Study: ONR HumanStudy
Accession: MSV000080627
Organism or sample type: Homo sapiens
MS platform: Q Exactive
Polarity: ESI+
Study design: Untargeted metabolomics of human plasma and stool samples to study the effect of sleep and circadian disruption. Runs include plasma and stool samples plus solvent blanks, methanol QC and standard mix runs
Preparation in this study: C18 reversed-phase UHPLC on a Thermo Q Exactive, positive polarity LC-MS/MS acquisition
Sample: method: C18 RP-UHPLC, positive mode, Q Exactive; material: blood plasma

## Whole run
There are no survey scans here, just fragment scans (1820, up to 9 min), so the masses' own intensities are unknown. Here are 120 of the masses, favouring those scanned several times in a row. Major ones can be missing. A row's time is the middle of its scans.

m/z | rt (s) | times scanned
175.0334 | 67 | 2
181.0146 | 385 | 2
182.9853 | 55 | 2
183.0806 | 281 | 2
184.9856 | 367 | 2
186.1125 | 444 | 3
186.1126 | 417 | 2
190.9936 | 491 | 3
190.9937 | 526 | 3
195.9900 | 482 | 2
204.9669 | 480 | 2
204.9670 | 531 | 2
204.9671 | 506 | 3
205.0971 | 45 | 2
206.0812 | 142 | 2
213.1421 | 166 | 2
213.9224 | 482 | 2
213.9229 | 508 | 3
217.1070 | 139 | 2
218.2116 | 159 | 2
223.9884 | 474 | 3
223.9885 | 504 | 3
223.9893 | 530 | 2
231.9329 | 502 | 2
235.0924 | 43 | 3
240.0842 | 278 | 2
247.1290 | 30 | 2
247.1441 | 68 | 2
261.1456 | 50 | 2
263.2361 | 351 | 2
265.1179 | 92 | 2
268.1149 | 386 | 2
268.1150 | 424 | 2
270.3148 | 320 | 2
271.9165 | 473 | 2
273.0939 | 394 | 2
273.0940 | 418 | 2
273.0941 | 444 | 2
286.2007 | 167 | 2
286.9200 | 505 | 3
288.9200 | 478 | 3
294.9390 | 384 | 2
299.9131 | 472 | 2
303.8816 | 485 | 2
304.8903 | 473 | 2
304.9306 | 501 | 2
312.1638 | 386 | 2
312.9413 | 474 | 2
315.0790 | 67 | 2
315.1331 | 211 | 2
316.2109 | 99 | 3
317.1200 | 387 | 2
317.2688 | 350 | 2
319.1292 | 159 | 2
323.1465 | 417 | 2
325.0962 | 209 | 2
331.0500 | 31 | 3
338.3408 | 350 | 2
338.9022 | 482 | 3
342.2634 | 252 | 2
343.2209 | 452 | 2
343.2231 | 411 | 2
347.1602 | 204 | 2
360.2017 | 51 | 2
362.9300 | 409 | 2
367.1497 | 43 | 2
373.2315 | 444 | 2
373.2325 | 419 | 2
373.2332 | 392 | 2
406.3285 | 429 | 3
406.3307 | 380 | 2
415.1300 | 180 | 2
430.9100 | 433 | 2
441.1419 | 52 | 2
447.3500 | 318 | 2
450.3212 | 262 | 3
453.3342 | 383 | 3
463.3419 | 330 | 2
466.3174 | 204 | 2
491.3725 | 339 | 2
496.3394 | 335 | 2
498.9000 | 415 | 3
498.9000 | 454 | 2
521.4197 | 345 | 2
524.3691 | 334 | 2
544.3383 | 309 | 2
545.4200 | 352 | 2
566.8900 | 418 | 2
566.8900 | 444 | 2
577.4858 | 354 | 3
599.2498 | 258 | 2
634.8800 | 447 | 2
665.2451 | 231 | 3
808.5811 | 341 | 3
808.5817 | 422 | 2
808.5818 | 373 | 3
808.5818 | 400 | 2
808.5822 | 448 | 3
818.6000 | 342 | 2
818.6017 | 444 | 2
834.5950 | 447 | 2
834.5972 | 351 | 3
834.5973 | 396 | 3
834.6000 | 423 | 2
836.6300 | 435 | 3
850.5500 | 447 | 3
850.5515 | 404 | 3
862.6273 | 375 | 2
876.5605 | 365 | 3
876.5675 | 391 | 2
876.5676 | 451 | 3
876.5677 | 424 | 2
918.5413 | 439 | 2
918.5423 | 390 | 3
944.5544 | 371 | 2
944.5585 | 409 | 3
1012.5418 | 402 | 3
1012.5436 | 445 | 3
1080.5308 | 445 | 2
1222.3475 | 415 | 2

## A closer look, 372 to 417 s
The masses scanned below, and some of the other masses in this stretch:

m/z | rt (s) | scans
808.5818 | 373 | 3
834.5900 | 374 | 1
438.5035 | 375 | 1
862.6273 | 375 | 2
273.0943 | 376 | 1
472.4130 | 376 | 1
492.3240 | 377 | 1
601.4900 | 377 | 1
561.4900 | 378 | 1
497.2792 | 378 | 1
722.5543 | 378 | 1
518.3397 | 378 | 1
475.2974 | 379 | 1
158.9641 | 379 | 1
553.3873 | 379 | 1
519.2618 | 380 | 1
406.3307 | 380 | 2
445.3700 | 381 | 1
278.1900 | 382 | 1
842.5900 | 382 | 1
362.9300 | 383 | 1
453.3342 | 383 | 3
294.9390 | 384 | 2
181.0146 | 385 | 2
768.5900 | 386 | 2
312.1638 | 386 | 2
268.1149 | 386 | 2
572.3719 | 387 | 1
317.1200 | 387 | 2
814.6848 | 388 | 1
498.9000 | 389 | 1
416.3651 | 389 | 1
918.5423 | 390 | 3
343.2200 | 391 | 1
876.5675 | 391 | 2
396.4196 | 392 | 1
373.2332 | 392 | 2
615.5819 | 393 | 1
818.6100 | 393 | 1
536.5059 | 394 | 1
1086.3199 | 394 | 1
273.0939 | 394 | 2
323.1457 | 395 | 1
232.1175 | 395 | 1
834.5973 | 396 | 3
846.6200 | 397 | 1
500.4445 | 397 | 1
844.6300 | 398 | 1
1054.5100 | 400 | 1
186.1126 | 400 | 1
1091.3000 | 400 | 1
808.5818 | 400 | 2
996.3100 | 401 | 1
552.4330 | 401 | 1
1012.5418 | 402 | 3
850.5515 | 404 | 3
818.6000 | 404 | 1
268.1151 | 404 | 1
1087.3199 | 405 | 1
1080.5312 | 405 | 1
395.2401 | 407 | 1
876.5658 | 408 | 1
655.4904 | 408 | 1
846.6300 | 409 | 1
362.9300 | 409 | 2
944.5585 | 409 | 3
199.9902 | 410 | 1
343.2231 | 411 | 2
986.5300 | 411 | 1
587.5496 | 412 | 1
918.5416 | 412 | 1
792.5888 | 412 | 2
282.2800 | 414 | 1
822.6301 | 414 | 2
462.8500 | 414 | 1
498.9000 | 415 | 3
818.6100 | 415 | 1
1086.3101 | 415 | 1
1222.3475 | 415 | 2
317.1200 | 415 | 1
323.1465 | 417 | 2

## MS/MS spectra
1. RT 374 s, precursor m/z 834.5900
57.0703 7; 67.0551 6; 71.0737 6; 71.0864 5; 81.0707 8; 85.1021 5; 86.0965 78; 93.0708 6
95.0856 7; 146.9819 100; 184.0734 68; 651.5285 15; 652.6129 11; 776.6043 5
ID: Ion C46H86NNaO8P+, likely [M+Na]+ of C46H86NO8P; structure open. Confidence 0.82. Likely class: Glycerophospholipids.
Assigned peaks:
m/z 146.9819 C2H5NaO4P+
m/z 95.0856 C7H11+
m/z 93.0708 C7H9+
m/z 86.0965 C5H12N+
m/z 85.1021 C6H13+
m/z 81.0707 C6H9+
m/z 71.0864 C5H11+
m/z 67.0551 C5H7+
m/z 57.0703 C4H9+

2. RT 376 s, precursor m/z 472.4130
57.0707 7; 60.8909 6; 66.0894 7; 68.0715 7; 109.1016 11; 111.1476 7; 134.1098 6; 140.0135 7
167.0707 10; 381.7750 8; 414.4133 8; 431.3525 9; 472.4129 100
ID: Ion formula C29H55NNaO2+; adduct and structure open. Another ion of the same compound would help confirm this.

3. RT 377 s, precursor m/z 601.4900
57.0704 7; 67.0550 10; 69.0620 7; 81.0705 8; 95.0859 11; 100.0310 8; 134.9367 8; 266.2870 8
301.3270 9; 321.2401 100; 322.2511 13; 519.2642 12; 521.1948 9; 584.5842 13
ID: Small ions: 95.0859 C7H11+, 81.0705 C6H9+, 67.0550 C5H7+, 57.0704 C4H9+.

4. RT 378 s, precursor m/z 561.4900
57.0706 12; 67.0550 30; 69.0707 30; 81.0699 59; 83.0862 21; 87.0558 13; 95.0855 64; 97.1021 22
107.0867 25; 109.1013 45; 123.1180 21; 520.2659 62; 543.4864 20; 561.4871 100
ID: Ion formula C36H65O4+; adduct and structure open. A better scan would help confirm this. Confidence 0.97.
Assigned peaks:
m/z 561.4871 C36H65O4+ precursor
m/z 109.1013 C8H13+
m/z 97.1021 C7H13+
m/z 95.0855 C7H11+
m/z 83.0862 C6H11+
m/z 81.0699 C6H9+
m/z 69.0707 C5H9+
m/z 67.0550 C5H7+
m/z 57.0706 C4H9+

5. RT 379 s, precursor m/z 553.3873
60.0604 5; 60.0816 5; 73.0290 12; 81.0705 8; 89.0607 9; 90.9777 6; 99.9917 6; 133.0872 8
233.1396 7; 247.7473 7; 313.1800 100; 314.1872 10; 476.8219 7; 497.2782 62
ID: Ion formula probably C30H58NaO5S+. A better scan would help confirm this. Confidence 0.66.
Assigned peaks:
m/z 313.1800 C15H30NaO3S+
m/z 233.1396 C11H21O5+
m/z 81.0705 C6H9+
m/z 73.0290 C3H5O2+
Chance of each structure for C30H58O5S [M+Na]+:
Didodecyl 3,3'-sulphinylbispropionate, CCCCCCCCCCCCOC(=O)CC[S+]([O-])CCC(=O)OCCCCCCCCCCCC, p=24%
not listed, p=76%

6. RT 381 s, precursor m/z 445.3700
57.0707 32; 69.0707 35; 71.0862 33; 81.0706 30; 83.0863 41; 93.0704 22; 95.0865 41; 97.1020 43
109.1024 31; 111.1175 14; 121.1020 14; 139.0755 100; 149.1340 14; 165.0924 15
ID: Ion formula C29H49O3+; adduct and structure open. Confidence 0.98.
Assigned peaks:
m/z 139.0755 C8H11O2+
m/z 121.1020 C9H13+
m/z 111.1175 C8H15+
m/z 97.1020 C7H13+
m/z 95.0865 C7H11+
m/z 93.0704 C7H9+
m/z 83.0863 C6H11+
m/z 81.0706 C6H9+
m/z 71.0862 C5H11+
m/z 69.0707 C5H9+
m/z 57.0707 C4H9+
Chance of each structure for C29H48O3 [M+H]+:
CC(=CC(=O)c1c(C)c(O)c(C)c(C)c1O)CCCC(C)CCCC(C)CCCC(C)C, p=6%
CC(=CCC1=C(C)C(=O)C2(C)OC2(C)C1=O)CCCC(C)CCCC(C)CCCC(C)C, p=3%
Cc1c(C)c2c(c(C=O)c1O)CCC(C)(CCCC(C)CCCC(C)CCCC(C)C)O2, p=3%
Cc1cc2c(c(C)c1O)C(=O)CC(C)(CCCC(C)CCCC(C)CCCCC(C)C)O2 (in silico), p=3%
not listed, p=85%

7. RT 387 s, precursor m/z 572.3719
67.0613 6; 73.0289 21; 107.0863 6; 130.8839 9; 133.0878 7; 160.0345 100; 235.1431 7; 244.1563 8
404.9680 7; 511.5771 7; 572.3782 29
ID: Small ions: 107.0863 C8H11+, 73.0289 C3H5O2+.

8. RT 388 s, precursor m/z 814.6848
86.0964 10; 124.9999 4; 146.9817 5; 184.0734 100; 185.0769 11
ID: Lipid SM 42:2;O2 (C47H93N2O6P, [M+H]+); chains and positions are not fixed. The selected precursor is its M+1 isotope peak. Confidence 0.91.

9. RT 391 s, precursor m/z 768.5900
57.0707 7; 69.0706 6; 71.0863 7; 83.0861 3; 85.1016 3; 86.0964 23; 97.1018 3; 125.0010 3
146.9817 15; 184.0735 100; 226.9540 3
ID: Probably PC O-36:4, C44H82NO7P, as [M+H]+. Confidence 0.77.
Assigned peaks:
m/z 184.0735 C5H15NO4P+
m/z 86.0964 C5H12N+
m/z 71.0863 C5H11+
m/z 69.0706 C5H9+
m/z 57.0707 C4H9+

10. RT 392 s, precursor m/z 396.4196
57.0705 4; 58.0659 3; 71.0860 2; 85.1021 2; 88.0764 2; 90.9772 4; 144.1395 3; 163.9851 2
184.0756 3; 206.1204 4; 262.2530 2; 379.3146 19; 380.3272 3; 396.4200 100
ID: Small ions: 88.0764 C4H10NO+, 85.1021 C6H13+, 71.0860 C5H11+, 58.0659 C3H8N+, 57.0705 C4H9+.

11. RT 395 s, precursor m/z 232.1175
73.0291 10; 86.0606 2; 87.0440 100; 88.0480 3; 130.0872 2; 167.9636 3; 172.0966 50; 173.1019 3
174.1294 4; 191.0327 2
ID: Ion C10H18NO5+, likely [M+H]+ of C10H17NO5; structure open. Confidence 0.96. Likely class: Carboxylic acids and derivatives.
Assigned peaks:
m/z 172.0966 C8H14NO3+
m/z 87.0440 C4H7O2+
m/z 73.0291 C3H5O2+
Chance of each structure for C10H17NO5 [M+H]+:
2-[acetyl(2-acetyloxyethyl)amino]ethyl acetate, CC(=O)OCCN(CCOC(C)=O)C(C)=O, p=51%
not listed, p=49%

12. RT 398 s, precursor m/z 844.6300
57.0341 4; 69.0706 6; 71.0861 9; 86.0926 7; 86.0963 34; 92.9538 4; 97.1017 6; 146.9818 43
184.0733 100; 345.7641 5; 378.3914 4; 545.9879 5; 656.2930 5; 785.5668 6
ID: Small ions: 97.1017 C7H13+, 86.0963 C5H12N+, 71.0861 C5H11+, 69.0706 C5H9+.

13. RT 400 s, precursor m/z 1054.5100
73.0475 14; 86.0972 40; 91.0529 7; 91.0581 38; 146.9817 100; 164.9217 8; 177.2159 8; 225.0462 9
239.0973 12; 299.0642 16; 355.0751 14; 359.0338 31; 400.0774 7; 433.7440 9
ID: Small ions: 86.0972 C5H12N+.

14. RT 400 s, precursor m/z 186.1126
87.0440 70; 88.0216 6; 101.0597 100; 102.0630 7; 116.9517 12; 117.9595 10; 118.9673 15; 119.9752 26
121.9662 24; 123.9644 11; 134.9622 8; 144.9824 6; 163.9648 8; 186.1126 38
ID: Ion formula probably C9H16NO3+. Confidence 0.63.
Assigned peaks:
m/z 186.1126 C9H16NO3+ precursor
m/z 101.0597 C5H9O2+
m/z 87.0440 C4H7O2+

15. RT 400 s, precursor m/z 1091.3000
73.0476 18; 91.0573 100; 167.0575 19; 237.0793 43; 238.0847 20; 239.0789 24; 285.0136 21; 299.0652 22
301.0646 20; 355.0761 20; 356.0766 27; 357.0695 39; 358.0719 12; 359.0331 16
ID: No confident match or formula.

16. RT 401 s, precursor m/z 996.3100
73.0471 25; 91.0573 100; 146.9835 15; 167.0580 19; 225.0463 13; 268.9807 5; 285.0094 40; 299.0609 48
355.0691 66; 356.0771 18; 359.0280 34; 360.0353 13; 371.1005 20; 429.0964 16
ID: Reads as siloxane background ion. Confidence 0.95.

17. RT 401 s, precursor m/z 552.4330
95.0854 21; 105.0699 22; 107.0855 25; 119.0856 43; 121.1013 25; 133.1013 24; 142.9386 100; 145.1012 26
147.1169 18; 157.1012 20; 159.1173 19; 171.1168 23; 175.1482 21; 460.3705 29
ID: Small ions: 171.1168 C13H15+, 159.1173 C12H15+, 157.1012 C12H13+, 147.1169 C11H15+, 145.1012 C11H13+, 133.1013 C10H13+, 121.1013 C9H13+, 119.0856 C9H11+, 107.0855 C8H11+, 105.0699 C8H9+, 95.0854 C7H11+.

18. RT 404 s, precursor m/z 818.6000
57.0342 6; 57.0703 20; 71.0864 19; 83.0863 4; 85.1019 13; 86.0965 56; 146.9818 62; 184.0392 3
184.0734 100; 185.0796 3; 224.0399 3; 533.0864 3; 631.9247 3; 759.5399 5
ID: Small ions: 86.0965 C5H12N+, 85.1019 C6H13+, 71.0864 C5H11+, 57.0703 C4H9+, 57.0342 C3H5O+.

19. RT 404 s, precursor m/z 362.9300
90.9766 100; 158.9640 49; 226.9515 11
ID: Reads as salt cluster ion. Confidence 0.97.

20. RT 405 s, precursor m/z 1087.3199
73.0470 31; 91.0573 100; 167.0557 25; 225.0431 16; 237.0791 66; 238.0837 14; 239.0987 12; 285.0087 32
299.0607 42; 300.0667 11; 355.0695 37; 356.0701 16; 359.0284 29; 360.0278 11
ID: Reads as siloxane background ion. Confidence 0.95.

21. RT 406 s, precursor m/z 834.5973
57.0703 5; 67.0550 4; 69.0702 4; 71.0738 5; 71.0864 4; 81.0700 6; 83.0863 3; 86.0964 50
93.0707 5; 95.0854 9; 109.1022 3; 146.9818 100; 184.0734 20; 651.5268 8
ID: Ion C46H86NNaO8P+, likely [M+Na]+ of C46H86NO8P; structure open. Confidence 0.83. Likely class: Glycerophospholipids.
Assigned peaks:
m/z 146.9818 C2H5NaO4P+
m/z 95.0854 C7H11+
m/z 93.0707 C7H9+
m/z 86.0964 C5H12N+
m/z 81.0700 C6H9+
m/z 67.0550 C5H7+
m/z 57.0703 C4H9+

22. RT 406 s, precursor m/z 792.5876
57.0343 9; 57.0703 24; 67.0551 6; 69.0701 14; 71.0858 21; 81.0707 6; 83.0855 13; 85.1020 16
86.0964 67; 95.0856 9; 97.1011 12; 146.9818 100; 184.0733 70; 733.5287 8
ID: Ion formula C46H83NO7P+; adduct and structure open. Confidence 0.91. Likely class: Glycerophospholipids.
Assigned peaks:
m/z 184.0733 C5H15NO4P+
m/z 97.1011 C7H13+
m/z 95.0856 C7H11+
m/z 86.0964 C5H12N+
m/z 85.1020 C6H13+
m/z 83.0855 C6H11+
m/z 81.0707 C6H9+
m/z 71.0858 C5H11+
m/z 69.0701 C5H9+
m/z 67.0551 C5H7+
m/z 57.0703 C4H9+
m/z 57.0343 C3H5O+

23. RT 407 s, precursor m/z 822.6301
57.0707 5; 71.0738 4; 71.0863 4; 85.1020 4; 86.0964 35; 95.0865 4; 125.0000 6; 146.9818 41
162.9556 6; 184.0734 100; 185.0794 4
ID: Probably PC O-40:5, C48H88NO7P, as [M+H]+. Confidence 0.87.
Assigned peaks:
m/z 184.0734 C5H15NO4P+
m/z 125.0000 C2H6O4P+
m/z 86.0964 C5H12N+
m/z 57.0707 C4H9+

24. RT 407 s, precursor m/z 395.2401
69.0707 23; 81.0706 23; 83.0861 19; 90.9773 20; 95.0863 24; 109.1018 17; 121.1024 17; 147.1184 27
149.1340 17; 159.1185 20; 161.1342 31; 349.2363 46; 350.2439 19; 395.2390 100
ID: Ion formula probably C20H36NaO6+. A better scan would help confirm this.

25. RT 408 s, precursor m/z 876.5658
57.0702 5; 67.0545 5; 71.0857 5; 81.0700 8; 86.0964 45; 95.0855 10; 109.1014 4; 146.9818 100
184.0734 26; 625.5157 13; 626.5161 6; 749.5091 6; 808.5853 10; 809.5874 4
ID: Small ions: 95.0855 C7H11+, 86.0964 C5H12N+, 81.0700 C6H9+, 67.0545 C5H7+.

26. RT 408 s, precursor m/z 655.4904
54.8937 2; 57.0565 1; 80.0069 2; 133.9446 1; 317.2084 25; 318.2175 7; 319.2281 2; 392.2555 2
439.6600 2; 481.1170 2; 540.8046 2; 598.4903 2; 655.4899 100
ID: Ion formula probably C39H68NaO6+.
Assigned peaks:
m/z 655.4899 C39H68NaO6+ precursor
m/z 319.2281 C20H31O3+
m/z 317.2084 C18H30NaO3+

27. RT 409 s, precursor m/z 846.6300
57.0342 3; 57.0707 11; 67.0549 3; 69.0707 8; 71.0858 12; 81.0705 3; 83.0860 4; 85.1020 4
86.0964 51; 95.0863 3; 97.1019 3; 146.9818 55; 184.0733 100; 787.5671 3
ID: Ion formula probably C48H90NNaO7P+. Another ion of the same compound would help confirm this. Confidence 0.73.
Assigned peaks:
m/z 146.9818 C2H5NaO4P+
m/z 86.0964 C5H12N+
m/z 85.1020 C6H13+
m/z 71.0858 C5H11+
m/z 69.0707 C5H9+
m/z 57.0707 C4H9+

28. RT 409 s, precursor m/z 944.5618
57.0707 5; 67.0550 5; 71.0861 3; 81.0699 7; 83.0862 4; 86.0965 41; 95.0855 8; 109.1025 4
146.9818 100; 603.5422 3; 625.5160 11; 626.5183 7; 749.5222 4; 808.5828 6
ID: Small ions: 95.0855 C7H11+, 86.0965 C5H12N+, 81.0699 C6H9+, 67.0550 C5H7+.

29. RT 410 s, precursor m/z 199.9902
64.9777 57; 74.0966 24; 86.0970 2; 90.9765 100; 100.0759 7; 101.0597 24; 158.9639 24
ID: Reads as inorganic or metal-containing ion. Confidence 0.80.

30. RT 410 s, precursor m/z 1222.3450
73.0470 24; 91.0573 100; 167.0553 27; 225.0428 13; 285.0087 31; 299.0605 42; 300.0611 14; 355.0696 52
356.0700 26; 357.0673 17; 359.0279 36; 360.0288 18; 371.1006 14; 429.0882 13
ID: Reads as siloxane background ion. Confidence 0.95.

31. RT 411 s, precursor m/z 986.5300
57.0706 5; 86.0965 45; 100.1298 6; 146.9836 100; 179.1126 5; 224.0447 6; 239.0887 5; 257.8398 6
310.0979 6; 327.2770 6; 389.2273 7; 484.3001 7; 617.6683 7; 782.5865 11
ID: Small ions: 86.0965 C5H12N+, 57.0706 C4H9+.

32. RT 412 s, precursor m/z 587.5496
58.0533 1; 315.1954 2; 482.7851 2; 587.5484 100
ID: Ion formula C36H72N2NaO2+; adduct and structure open. Another ion of the same compound would help confirm this.

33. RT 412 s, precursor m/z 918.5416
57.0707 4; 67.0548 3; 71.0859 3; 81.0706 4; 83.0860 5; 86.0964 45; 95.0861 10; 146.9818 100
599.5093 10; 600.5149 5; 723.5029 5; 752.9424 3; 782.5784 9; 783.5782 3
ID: Small ions: 95.0861 C7H11+, 86.0964 C5H12N+.

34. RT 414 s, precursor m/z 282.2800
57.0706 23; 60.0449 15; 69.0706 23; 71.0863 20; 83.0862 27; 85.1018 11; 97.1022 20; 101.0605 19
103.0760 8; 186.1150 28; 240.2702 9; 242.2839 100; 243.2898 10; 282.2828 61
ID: Ranked ion formulas (unconfirmed): C18H36NO+, score 0.58. If C18H36NO+: fragments: 85.1018 C6H13+, 83.0862 C6H11+, 71.0863 C5H11+, 69.0706 C5H9+, 60.0449 C2H6NO+, 57.0706 C4H9+.

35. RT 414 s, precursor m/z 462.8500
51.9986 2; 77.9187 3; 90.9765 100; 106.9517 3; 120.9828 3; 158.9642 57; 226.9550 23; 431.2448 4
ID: Likely salt cluster ion: C4H8O10Cl2Na6K+. Confidence 0.87.

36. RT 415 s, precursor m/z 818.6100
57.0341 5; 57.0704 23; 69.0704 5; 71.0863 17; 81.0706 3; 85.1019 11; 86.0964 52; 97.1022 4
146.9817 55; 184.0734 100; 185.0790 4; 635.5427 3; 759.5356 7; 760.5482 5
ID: Ion C48H85NO7P+, likely [M+H]+ of C48H84NO7P; structure open. Confidence 0.73. Likely class: Glycerophospholipids. A better scan would help confirm this.
Assigned peaks:
m/z 759.5356 C45H76O7P+
m/z 184.0734 C5H15NO4P+
m/z 86.0964 C5H12N+
m/z 85.1019 C6H13+
m/z 71.0863 C5H11+
m/z 69.0704 C5H9+
m/z 57.0704 C4H9+
m/z 57.0341 C3H5O+

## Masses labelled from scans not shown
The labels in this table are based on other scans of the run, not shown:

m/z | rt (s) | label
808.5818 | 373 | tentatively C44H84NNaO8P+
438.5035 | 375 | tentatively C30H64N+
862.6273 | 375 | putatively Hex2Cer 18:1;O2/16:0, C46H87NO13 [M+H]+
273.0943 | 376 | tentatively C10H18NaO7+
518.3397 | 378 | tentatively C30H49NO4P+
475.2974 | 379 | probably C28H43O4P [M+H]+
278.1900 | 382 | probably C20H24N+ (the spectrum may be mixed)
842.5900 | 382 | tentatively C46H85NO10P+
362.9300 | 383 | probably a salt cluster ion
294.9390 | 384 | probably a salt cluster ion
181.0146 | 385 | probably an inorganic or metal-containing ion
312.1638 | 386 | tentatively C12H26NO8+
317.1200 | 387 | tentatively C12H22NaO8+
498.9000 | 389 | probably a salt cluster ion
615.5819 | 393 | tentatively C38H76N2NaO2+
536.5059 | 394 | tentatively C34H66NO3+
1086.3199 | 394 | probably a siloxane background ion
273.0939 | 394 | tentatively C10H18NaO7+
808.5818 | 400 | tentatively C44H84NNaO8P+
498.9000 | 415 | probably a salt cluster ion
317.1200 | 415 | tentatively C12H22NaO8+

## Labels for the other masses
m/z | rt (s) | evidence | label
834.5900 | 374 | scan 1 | probably C46H86NO8P [M+Na]+
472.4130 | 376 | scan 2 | probably C29H55NNaO2+
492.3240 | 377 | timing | probably [M+NH4]+ of the molecule that gives 475.2974 (C28H43O4P)
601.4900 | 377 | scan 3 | unlabelled
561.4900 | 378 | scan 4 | probably C36H65O4+
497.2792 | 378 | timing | probably [M+Na]+ of the molecule that gives 475.2974 (C28H43O4P)
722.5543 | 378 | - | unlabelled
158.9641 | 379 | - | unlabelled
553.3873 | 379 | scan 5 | tentatively C30H58NaO5S+
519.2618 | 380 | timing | probably [M+2Na-H]+ of the molecule that gives 475.2974 (C28H43O4P)
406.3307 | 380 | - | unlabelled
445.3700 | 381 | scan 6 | C29H49O3+
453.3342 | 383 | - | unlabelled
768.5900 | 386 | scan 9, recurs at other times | likely PC O-36:4, C44H82NO7P [M+H]+ (perhaps background, or a peak's tail)
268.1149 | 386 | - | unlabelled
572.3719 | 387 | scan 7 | unlabelled
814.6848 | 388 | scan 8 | perhaps an isotope peak of C47H94N2O6P+
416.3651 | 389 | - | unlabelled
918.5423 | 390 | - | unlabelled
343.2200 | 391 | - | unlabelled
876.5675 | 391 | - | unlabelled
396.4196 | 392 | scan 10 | unlabelled
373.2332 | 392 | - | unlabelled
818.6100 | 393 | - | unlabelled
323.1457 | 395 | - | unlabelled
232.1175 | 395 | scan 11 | probably C10H17NO5 [M+H]+
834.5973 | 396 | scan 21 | probably C46H86NO8P [M+Na]+
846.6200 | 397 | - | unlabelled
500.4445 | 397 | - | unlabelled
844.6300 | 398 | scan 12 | unlabelled
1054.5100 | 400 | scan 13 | unlabelled
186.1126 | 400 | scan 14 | tentatively C9H16NO3+
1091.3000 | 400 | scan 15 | unlabelled
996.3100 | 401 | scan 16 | probably a siloxane background ion
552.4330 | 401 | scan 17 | unlabelled
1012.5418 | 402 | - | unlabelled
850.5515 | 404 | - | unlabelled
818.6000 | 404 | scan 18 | unlabelled
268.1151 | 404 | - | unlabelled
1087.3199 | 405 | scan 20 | probably a siloxane background ion
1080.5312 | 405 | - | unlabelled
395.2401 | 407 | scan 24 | tentatively C20H36NaO6+
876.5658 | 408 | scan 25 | unlabelled
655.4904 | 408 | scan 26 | tentatively C39H68NaO6+
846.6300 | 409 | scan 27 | tentatively C48H90NNaO7P+
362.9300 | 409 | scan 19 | probably a salt cluster ion
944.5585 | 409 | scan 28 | unlabelled
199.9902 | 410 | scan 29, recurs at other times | probably an inorganic or metal-containing ion (perhaps background, or a peak's tail)
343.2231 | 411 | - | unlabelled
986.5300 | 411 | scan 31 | unlabelled
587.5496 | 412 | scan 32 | probably C36H72N2NaO2+
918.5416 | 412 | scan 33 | unlabelled
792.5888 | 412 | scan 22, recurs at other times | C46H83NO7P+ (perhaps background, or a peak's tail)
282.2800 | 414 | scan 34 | unlabelled
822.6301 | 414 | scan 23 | likely PC O-40:5, C48H88NO7P [M+H]+
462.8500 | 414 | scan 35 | probably a salt cluster ion
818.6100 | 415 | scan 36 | probably C48H84NO7P [M+H]+
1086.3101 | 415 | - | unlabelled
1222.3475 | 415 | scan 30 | probably a siloxane background ion
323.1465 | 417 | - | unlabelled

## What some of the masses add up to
- At 379 s, 4 masses probably come from one molecule, C28H43O4P: 475.2974 [M+H]+, 497.2792 [M+Na]+, 492.3240 [M+NH4]+ and 519.2618 [M+2Na-H]+.